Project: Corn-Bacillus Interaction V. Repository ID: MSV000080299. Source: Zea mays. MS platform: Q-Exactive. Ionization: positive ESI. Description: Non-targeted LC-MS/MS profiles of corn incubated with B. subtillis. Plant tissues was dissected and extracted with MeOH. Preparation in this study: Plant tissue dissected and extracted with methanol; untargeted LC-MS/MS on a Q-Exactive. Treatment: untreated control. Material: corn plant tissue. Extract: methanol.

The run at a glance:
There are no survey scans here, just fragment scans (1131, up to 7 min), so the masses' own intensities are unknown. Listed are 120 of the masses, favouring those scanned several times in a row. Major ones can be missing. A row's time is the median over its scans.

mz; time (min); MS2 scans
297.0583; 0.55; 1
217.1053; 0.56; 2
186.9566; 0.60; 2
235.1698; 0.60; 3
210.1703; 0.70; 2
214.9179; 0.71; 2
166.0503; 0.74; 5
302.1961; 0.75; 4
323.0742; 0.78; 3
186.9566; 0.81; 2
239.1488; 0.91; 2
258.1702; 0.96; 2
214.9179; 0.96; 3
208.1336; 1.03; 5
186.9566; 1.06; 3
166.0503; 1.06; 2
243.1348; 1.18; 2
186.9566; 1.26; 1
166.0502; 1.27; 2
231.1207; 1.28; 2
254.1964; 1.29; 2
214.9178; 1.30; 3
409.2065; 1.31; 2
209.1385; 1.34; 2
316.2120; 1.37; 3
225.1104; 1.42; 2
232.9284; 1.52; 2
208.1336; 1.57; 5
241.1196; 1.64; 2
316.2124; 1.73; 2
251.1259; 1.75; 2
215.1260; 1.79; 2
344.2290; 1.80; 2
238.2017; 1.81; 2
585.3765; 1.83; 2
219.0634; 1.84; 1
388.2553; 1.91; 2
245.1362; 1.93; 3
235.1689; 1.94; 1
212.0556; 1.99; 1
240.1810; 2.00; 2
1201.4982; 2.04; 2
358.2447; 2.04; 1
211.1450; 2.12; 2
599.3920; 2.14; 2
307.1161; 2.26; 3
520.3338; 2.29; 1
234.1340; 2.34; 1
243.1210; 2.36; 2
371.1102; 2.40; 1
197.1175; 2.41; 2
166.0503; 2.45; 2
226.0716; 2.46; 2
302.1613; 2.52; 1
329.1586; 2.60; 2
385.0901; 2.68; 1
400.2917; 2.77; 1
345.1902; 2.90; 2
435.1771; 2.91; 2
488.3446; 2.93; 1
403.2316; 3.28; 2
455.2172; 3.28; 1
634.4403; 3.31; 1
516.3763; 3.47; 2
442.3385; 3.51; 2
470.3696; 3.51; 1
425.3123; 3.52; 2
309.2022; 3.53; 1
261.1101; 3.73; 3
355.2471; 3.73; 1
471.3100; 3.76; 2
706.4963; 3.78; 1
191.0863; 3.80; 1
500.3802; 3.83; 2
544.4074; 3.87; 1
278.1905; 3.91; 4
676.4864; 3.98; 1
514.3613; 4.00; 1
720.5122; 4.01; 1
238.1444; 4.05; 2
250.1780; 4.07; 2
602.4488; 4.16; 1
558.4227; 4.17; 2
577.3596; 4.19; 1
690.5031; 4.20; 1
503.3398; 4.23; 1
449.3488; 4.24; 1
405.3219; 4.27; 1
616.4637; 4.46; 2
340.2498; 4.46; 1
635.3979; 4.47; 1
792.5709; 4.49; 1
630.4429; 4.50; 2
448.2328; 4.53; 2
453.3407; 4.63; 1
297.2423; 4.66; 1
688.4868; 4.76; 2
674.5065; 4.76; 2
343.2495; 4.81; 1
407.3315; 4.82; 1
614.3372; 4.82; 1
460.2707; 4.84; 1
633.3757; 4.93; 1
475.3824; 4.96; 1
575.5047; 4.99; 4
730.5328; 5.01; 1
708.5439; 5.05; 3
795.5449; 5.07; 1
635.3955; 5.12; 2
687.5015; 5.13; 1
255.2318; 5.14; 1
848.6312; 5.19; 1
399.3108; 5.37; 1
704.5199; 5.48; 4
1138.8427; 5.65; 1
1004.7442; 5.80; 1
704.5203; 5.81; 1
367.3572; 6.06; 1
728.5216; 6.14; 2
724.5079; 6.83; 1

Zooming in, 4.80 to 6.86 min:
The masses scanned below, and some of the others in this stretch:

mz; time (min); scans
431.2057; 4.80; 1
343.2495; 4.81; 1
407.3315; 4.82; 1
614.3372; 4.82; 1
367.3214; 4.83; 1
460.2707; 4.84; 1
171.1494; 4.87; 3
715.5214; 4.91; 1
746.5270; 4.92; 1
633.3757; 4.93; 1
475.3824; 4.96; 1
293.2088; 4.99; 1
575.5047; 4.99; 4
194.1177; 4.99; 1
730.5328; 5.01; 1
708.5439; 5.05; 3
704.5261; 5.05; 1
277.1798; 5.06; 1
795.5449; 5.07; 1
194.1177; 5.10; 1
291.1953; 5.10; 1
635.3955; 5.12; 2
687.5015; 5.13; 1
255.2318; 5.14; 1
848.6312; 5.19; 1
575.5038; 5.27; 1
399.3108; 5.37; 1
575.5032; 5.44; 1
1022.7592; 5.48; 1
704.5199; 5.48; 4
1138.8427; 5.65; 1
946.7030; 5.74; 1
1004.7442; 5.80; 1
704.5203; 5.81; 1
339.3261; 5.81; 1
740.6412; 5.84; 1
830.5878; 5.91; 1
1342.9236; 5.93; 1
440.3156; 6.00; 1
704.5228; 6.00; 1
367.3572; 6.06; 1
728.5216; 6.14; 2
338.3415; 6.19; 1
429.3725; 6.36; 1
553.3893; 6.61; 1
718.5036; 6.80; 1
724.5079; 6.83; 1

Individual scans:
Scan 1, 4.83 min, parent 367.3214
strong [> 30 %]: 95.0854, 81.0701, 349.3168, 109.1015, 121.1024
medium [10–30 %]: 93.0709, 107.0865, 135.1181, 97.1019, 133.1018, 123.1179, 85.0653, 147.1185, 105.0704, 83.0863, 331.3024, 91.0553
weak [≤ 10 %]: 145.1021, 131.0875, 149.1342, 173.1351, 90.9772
The ion is C23H43O3+.
Peaks:
- 81.0701 C6H9+
- 83.0863 C6H11+
- 85.0653 C5H9O+
- 91.0553 C7H7+
- 93.0709 C7H9+
- 95.0854 C7H11+
- 97.1019 C7H13+
- 105.0704 C8H9+
- 107.0865 C8H11+
- 109.1015 C8H13+
- 133.1018 C10H13+
- 145.1021 C11H13+

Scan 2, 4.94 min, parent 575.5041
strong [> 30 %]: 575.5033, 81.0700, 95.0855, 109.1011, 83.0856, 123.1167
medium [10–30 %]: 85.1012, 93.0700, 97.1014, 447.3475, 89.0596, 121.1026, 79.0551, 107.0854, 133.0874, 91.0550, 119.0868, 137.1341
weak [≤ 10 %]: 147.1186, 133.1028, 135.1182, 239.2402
Best ion formula, uncertain: C37H67O4+. The call may need more than this one scan.
Peaks:
- 79.0551 C6H7+
- 81.0700 C6H9+
- 83.0856 C6H11+
- 85.1012 C6H13+
- 91.0550 C7H7+
- 93.0700 C7H9+
- 95.0855 C7H11+
- 97.1014 C7H13+
- 107.0854 C8H11+
- 109.1011 C8H13+
- 123.1167 C9H15+
- 447.3475 C28H47O4+ (loss of C9H20)
- 575.5033 C37H67O4+ precursor

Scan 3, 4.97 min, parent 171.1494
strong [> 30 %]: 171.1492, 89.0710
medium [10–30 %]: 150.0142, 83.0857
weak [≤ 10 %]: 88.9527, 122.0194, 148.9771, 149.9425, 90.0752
C9H19N2O+; most likely C9H18N2O as [M+H]+. No structure assigned. This scan alone may not settle the call.
Candidates for C9H18N2O [M+H]+, with the chance of each:
- 1-Cyclohexyl-3-ethylurea, CCNC(=O)NC1CCCCC1: 0.11
- not listed: 0.89
Peaks:
- 83.0857 C6H11+ (loss of C3H8N2O)
- 89.0710 C3H9N2O+ (loss of C6H10)
- 171.1492 C9H19N2O+ precursor

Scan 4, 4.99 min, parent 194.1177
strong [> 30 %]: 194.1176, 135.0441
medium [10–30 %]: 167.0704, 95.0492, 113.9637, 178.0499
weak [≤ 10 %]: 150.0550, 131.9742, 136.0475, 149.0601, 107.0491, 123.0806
C11H16NO2+; most likely C11H15NO2 as [M+H]+. No structure assigned.
Peaks:
- 95.0492 C6H7O+ (loss of C5H9NO)
- 107.0491 C7H7O+ (loss of C4H9NO)
- 123.0806 C8H11O+ (loss of C3H5NO)
- 135.0441 C8H7O2+ (loss of C3H9N)
- 149.0601 C9H9O2+ (loss of C2H7N)
- 150.0550 C8H8NO2+ (loss of C3H8)
- 194.1176 C11H16NO2+ precursor

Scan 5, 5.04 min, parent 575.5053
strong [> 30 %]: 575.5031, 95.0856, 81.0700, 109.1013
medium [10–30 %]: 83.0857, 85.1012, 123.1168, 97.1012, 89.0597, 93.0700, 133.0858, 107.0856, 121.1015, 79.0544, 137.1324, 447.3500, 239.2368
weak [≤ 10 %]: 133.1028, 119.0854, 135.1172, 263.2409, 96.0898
C37H67O4+; most likely C37H68O5 as [M+H-H2O]+. No structure assigned. Likely class: Glycerolipids.
Peaks:
- 79.0544 C6H7+
- 81.0700 C6H9+
- 83.0857 C6H11+
- 85.1012 C6H13+
- 93.0700 C7H9+
- 95.0856 C7H11+
- 97.1012 C7H13+
- 107.0856 C8H11+
- 109.1013 C8H13+
- 119.0854 C9H11+
- 121.1015 C9H13+
- 123.1168 C9H15+
- 135.1172 C10H15+
- 137.1324 C10H17+
- 239.2368 C16H31O+
- 575.5031 C37H67O4+ precursor

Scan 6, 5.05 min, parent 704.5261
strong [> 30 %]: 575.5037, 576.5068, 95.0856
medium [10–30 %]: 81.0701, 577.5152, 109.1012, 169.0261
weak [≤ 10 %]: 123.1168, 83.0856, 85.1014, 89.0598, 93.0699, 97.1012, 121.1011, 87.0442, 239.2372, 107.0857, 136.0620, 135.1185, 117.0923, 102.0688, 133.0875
C38H75NO8P+; most likely C38H71O8P as [M+NH4]+. No structure assigned. Likely class: Glycerophospholipids.
Peaks:
- 81.0701 C6H9+
- 83.0856 C6H11+
- 85.1014 C6H13+
- 87.0442 C4H7O2+
- 93.0699 C7H9+
- 95.0856 C7H11+
- 97.1012 C7H13+
- 107.0857 C8H11+
- 109.1012 C8H13+
- 121.1011 C9H13+
- 123.1168 C9H15+
- 169.0261 C4H10O5P+
- 239.2372 C16H31O+
- 575.5037 C37H67O4+

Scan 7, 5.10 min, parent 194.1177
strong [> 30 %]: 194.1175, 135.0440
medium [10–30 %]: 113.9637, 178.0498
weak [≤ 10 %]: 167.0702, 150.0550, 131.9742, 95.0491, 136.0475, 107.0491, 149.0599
C11H16NO2+; most likely C11H15NO2 as [M+H]+. No structure assigned.
Peaks:
- 95.0491 C6H7O+ (loss of C5H9NO)
- 107.0491 C7H7O+ (loss of C4H9NO)
- 135.0440 C8H7O2+ (loss of C3H9N)
- 149.0599 C9H9O2+ (loss of C2H7N)
- 150.0550 C8H8NO2+ (loss of C3H8)
- 194.1175 C11H16NO2+ precursor

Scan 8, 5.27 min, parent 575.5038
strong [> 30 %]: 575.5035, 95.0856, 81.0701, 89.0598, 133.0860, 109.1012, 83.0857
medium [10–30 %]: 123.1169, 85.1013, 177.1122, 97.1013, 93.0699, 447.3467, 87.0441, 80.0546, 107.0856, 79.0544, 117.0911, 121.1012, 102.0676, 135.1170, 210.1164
C37H67O4+; most likely C37H68O5 as [M+H-H2O]+. No structure assigned.
Peaks:
- 79.0544 C6H7+
- 81.0701 C6H9+
- 83.0857 C6H11+
- 85.1013 C6H13+
- 87.0441 C4H7O2+
- 93.0699 C7H9+
- 95.0856 C7H11+
- 97.1013 C7H13+
- 107.0856 C8H11+
- 109.1012 C8H13+
- 117.0911 C6H13O2+
- 121.1012 C9H13+
- 123.1169 C9H15+
- 135.1170 C10H15+
- 447.3467 C28H47O4+ (loss of C9H20)
- 575.5035 C37H67O4+ precursor

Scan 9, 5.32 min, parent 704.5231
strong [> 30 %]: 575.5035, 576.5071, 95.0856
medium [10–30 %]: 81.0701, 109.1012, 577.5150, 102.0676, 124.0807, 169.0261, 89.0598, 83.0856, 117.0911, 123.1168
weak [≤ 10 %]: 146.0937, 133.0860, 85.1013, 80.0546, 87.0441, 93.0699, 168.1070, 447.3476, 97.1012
Tentatively CCCCC=CCC=CCCCCCCCC(=O)OC(COC(=O)CCCCCCCCCCCCCCCC)COP(=O)(O)OC or a related isomer (C38H71O8P, [M+NH4]+).
Peaks:
- 81.0701 C6H9+
- 83.0856 C6H11+
- 85.1013 C6H13+
- 87.0441 C4H7O2+
- 93.0699 C7H9+
- 95.0856 C7H11+
- 97.1012 C7H13+
- 109.1012 C8H13+
- 117.0911 C6H13O2+
- 123.1168 C9H15+
- 169.0261 C4H10O5P+
- 575.5035 C37H67O4+

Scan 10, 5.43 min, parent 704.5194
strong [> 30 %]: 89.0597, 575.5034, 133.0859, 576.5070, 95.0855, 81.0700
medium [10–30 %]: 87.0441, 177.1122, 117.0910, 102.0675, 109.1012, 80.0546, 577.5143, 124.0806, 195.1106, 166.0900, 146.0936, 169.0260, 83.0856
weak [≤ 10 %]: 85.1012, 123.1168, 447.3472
Best ion formula, uncertain: C38H75NO8P+. This scan alone may not settle the call.
Candidates for C38H71O8P [M+NH4]+, with the chance of each:
- CCCCCC=CCC=CCCCCCCCC(=O)OC(COC(=O)CCCCCCCCCCCCCCC)COP(=O)(O)OC: 0.19
- CCCCC=CCC=CCCCCCCCC(=O)OC(COC(=O)CCCCCCCCCCCCCCCC)COP(=O)(O)OC: 0.03
- not listed: 0.78
Peaks:
- 81.0700 C6H9+
- 83.0856 C6H11+
- 85.1012 C6H13+
- 87.0441 C4H7O2+
- 95.0855 C7H11+
- 109.1012 C8H13+
- 117.0910 C6H13O2+
- 123.1168 C9H15+
- 169.0260 C4H10O5P+
- 575.5034 C37H67O4+

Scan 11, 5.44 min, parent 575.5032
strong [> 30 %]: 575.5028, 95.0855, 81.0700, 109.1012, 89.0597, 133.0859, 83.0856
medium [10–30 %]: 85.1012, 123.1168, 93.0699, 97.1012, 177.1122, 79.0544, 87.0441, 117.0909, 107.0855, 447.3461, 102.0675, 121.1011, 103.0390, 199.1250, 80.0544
C37H67O4+; most likely C37H68O5 as [M+H-H2O]+. No structure assigned. Likely class: Glycerolipids.
Peaks:
- 79.0544 C6H7+
- 81.0700 C6H9+
- 83.0856 C6H11+
- 85.1012 C6H13+
- 87.0441 C4H7O2+
- 93.0699 C7H9+
- 95.0855 C7H11+
- 97.1012 C7H13+
- 103.0390 C4H7O3+
- 107.0855 C8H11+
- 109.1012 C8H13+
- 117.0909 C6H13O2+
- 121.1011 C9H13+
- 123.1168 C9H15+
- 447.3461 C28H47O4+ (loss of C9H20)
- 575.5028 C37H67O4+ precursor

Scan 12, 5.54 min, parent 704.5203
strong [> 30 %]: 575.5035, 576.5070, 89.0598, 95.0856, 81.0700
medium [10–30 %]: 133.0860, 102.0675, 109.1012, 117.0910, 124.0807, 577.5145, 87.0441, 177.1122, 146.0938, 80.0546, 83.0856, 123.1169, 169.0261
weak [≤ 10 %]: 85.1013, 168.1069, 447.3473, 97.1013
C38H75NO8P+; most likely C38H71O8P as [M+NH4]+. No structure assigned.
Peaks:
- 81.0700 C6H9+
- 83.0856 C6H11+
- 85.1013 C6H13+
- 87.0441 C4H7O2+
- 95.0856 C7H11+
- 97.1013 C7H13+
- 109.1012 C8H13+
- 117.0910 C6H13O2+
- 123.1169 C9H15+
- 169.0261 C4H10O5P+
- 575.5035 C37H67O4+

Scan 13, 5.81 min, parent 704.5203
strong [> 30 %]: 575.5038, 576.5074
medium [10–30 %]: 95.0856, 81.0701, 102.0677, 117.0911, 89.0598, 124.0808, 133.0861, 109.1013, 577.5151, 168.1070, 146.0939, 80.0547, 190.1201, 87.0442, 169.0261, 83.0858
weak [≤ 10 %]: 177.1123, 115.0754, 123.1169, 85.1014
Best ion formula, uncertain: C38H75NO8P+. Likely class: Glycerophospholipids.
Peaks:
- 81.0701 C6H9+
- 83.0858 C6H11+
- 85.1014 C6H13+
- 87.0442 C4H7O2+
- 95.0856 C7H11+
- 109.1013 C8H13+
- 115.0754 C6H11O2+
- 117.0911 C6H13O2+
- 123.1169 C9H15+
- 169.0261 C4H10O5P+
- 575.5038 C37H67O4+

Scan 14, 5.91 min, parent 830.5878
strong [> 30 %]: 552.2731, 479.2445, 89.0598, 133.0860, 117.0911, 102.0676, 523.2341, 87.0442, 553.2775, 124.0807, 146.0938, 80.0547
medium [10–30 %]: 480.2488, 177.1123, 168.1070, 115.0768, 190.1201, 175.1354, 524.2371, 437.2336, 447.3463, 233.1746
Small ions: 89.0598 C4H9O2+, 87.0442 C4H7O2+. Often a marker: 89.0598 (polyethylene glycol unit); isomers are possible.

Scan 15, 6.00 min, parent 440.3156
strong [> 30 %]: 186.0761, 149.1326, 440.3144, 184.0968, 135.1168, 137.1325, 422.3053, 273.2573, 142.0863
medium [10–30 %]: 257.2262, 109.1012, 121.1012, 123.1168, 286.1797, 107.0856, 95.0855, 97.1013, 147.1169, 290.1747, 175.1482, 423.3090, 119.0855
Best ion formula, uncertain: C28H42NO3+.
Peaks:
- 95.0855 C7H11+
- 97.1013 C7H13+
- 107.0856 C8H11+
- 109.1012 C8H13+
- 119.0855 C9H11+
- 121.1012 C9H13+
- 123.1168 C9H15+
- 135.1168 C10H15+
- 137.1325 C10H17+
- 142.0863 C7H12NO2+
- 147.1169 C11H15+
- 149.1326 C11H17+
- 175.1482 C13H19+
- 184.0968 C9H14NO3+
- 257.2262 C19H29+ (loss of C9H13NO3)
- 273.2573 C20H33+ (loss of C8H9NO3)
- 286.1797 C18H24NO2+ (loss of C10H18O)
- 290.1747 C17H24NO3+ (loss of C11H18)
- 422.3053 C28H40NO2+ (loss of H2O)
- 440.3144 C28H42NO3+ precursor

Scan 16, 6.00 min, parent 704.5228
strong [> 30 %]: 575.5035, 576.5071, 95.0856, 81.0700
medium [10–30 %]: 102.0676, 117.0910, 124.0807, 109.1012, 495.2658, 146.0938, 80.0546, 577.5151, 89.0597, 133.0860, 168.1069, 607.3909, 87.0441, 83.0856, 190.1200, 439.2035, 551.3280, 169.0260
The ion is C38H75NO8P+.
Peaks:
- 81.0700 C6H9+
- 83.0856 C6H11+
- 87.0441 C4H7O2+
- 95.0856 C7H11+
- 109.1012 C8H13+
- 117.0910 C6H13O2+
- 169.0260 C4H10O5P+
- 575.5035 C37H67O4+

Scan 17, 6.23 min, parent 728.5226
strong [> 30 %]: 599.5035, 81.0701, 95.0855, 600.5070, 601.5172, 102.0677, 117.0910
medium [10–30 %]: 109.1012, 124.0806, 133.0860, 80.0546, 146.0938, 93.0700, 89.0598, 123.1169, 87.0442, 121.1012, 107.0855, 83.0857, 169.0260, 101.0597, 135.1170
Tentatively CCCCCC=CCC=CCCCCCCCC(=O)OCC(COP(=O)(O)OC)OC(=O)CCCCCCCC=CCC=CCCCCC or a related isomer (C40H71O8P, [M+NH4]+).
Peaks:
- 81.0701 C6H9+
- 83.0857 C6H11+
- 87.0442 C4H7O2+
- 93.0700 C7H9+
- 95.0855 C7H11+
- 101.0597 C5H9O2+
- 107.0855 C8H11+
- 109.1012 C8H13+
- 117.0910 C6H13O2+
- 121.1012 C9H13+
- 123.1169 C9H15+
- 135.1170 C10H15+
- 169.0260 C4H10O5P+
- 599.5035 C39H67O4+
- 601.5172 C39H69O4+ (loss of CH6NO4P)

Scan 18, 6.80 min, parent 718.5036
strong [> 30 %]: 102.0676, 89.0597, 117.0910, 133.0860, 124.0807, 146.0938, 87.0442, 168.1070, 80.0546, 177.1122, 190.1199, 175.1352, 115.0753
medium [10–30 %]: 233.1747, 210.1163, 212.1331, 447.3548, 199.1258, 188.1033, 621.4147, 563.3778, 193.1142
Tentative formulas, best first: C38H73NO9P+ 0.57. Top candidate: [M+H]+ of C38H72NO9P. If C38H73NO9P+: assigned ions: 621.4147 C32H62O9P+, 233.1747 C12H25O4+, 117.0910 C6H13O2+, 115.0753 C6H11O2+, 87.0442 C4H7O2+.

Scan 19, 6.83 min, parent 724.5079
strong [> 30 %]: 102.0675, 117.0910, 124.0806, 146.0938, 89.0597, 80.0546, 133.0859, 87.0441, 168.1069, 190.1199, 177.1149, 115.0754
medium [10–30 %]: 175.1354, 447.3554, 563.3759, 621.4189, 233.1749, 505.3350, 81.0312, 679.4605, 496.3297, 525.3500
Small ions: 89.0597 C4H9O2+, 87.0441 C4H7O2+. Often a marker: 89.0597 (polyethylene glycol unit); isomers are possible.

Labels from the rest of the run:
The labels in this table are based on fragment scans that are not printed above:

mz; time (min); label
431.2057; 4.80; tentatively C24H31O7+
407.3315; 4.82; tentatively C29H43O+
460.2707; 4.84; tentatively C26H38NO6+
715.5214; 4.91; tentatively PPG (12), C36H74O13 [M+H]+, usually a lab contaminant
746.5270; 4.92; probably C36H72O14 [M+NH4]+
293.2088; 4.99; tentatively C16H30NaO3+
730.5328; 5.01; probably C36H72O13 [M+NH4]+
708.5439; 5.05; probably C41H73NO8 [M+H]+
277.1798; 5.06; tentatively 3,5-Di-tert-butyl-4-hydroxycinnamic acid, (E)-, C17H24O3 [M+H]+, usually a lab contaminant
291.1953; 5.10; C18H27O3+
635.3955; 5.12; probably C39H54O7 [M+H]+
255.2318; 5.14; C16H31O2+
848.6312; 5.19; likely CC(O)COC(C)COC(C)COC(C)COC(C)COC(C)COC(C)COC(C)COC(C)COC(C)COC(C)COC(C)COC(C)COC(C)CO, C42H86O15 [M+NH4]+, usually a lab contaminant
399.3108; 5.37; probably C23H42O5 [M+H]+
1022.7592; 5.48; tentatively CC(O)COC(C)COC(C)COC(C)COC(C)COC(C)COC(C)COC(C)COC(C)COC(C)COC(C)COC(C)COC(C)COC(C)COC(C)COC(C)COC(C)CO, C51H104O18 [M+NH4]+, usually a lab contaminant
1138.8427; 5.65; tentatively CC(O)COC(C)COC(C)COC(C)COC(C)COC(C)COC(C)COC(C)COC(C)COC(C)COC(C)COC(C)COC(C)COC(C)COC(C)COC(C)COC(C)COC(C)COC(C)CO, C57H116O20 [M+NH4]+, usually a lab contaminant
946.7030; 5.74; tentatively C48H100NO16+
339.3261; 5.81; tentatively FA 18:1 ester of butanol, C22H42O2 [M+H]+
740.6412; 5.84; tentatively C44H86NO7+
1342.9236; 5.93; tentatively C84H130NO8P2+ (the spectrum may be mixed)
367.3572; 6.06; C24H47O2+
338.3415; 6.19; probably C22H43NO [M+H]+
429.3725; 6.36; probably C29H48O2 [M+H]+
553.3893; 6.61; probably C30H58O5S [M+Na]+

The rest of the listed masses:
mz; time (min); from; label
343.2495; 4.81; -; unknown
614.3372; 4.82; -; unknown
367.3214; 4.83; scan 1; C23H43O3+
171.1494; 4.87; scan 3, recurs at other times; probably C9H18N2O [M+H]+ (perhaps background, or a peak's tail)
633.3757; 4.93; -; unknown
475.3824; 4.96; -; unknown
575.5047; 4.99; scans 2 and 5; probably C37H68O5 [M+H-H2O]+
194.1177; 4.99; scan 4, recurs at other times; probably C11H15NO2 [M+H]+ (perhaps background, or a peak's tail)
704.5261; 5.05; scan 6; probably C38H71O8P [M+NH4]+
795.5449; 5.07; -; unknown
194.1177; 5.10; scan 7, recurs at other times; probably C11H15NO2 [M+H]+ (perhaps background, or a peak's tail)
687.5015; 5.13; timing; probably [M+H]+ of the molecule that gives 704.5261 (C38H71O8P)
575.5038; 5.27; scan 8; probably C37H68O5 [M+H-H2O]+
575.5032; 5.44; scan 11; probably C37H68O5 [M+H-H2O]+
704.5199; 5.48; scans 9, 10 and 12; tentatively CCCCC=CCC=CCCCCCCCC(=O)OC(COC(=O)CCCCCCCCCCCCCCCC)COP(=O)(O)OC or an isomer, C38H71O8P [M+NH4]+
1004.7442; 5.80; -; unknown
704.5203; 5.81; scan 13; tentatively C38H75NO8P+
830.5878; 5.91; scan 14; unknown
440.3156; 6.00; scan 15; tentatively C28H42NO3+
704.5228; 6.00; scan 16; C38H75NO8P+
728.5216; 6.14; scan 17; tentatively CCCCCC=CCC=CCCCCCCCC(=O)OCC(COP(=O)(O)OC)OC(=O)CCCCCCCC=CCC=CCCCCC or an isomer, C40H71O8P [M+NH4]+
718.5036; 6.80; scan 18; unknown
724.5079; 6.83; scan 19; unknown

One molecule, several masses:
- At 5.05 min, 2 masses probably come from one molecule, C38H71O8P: 704.5261 [M+NH4]+ and 687.5015 [M+H]+.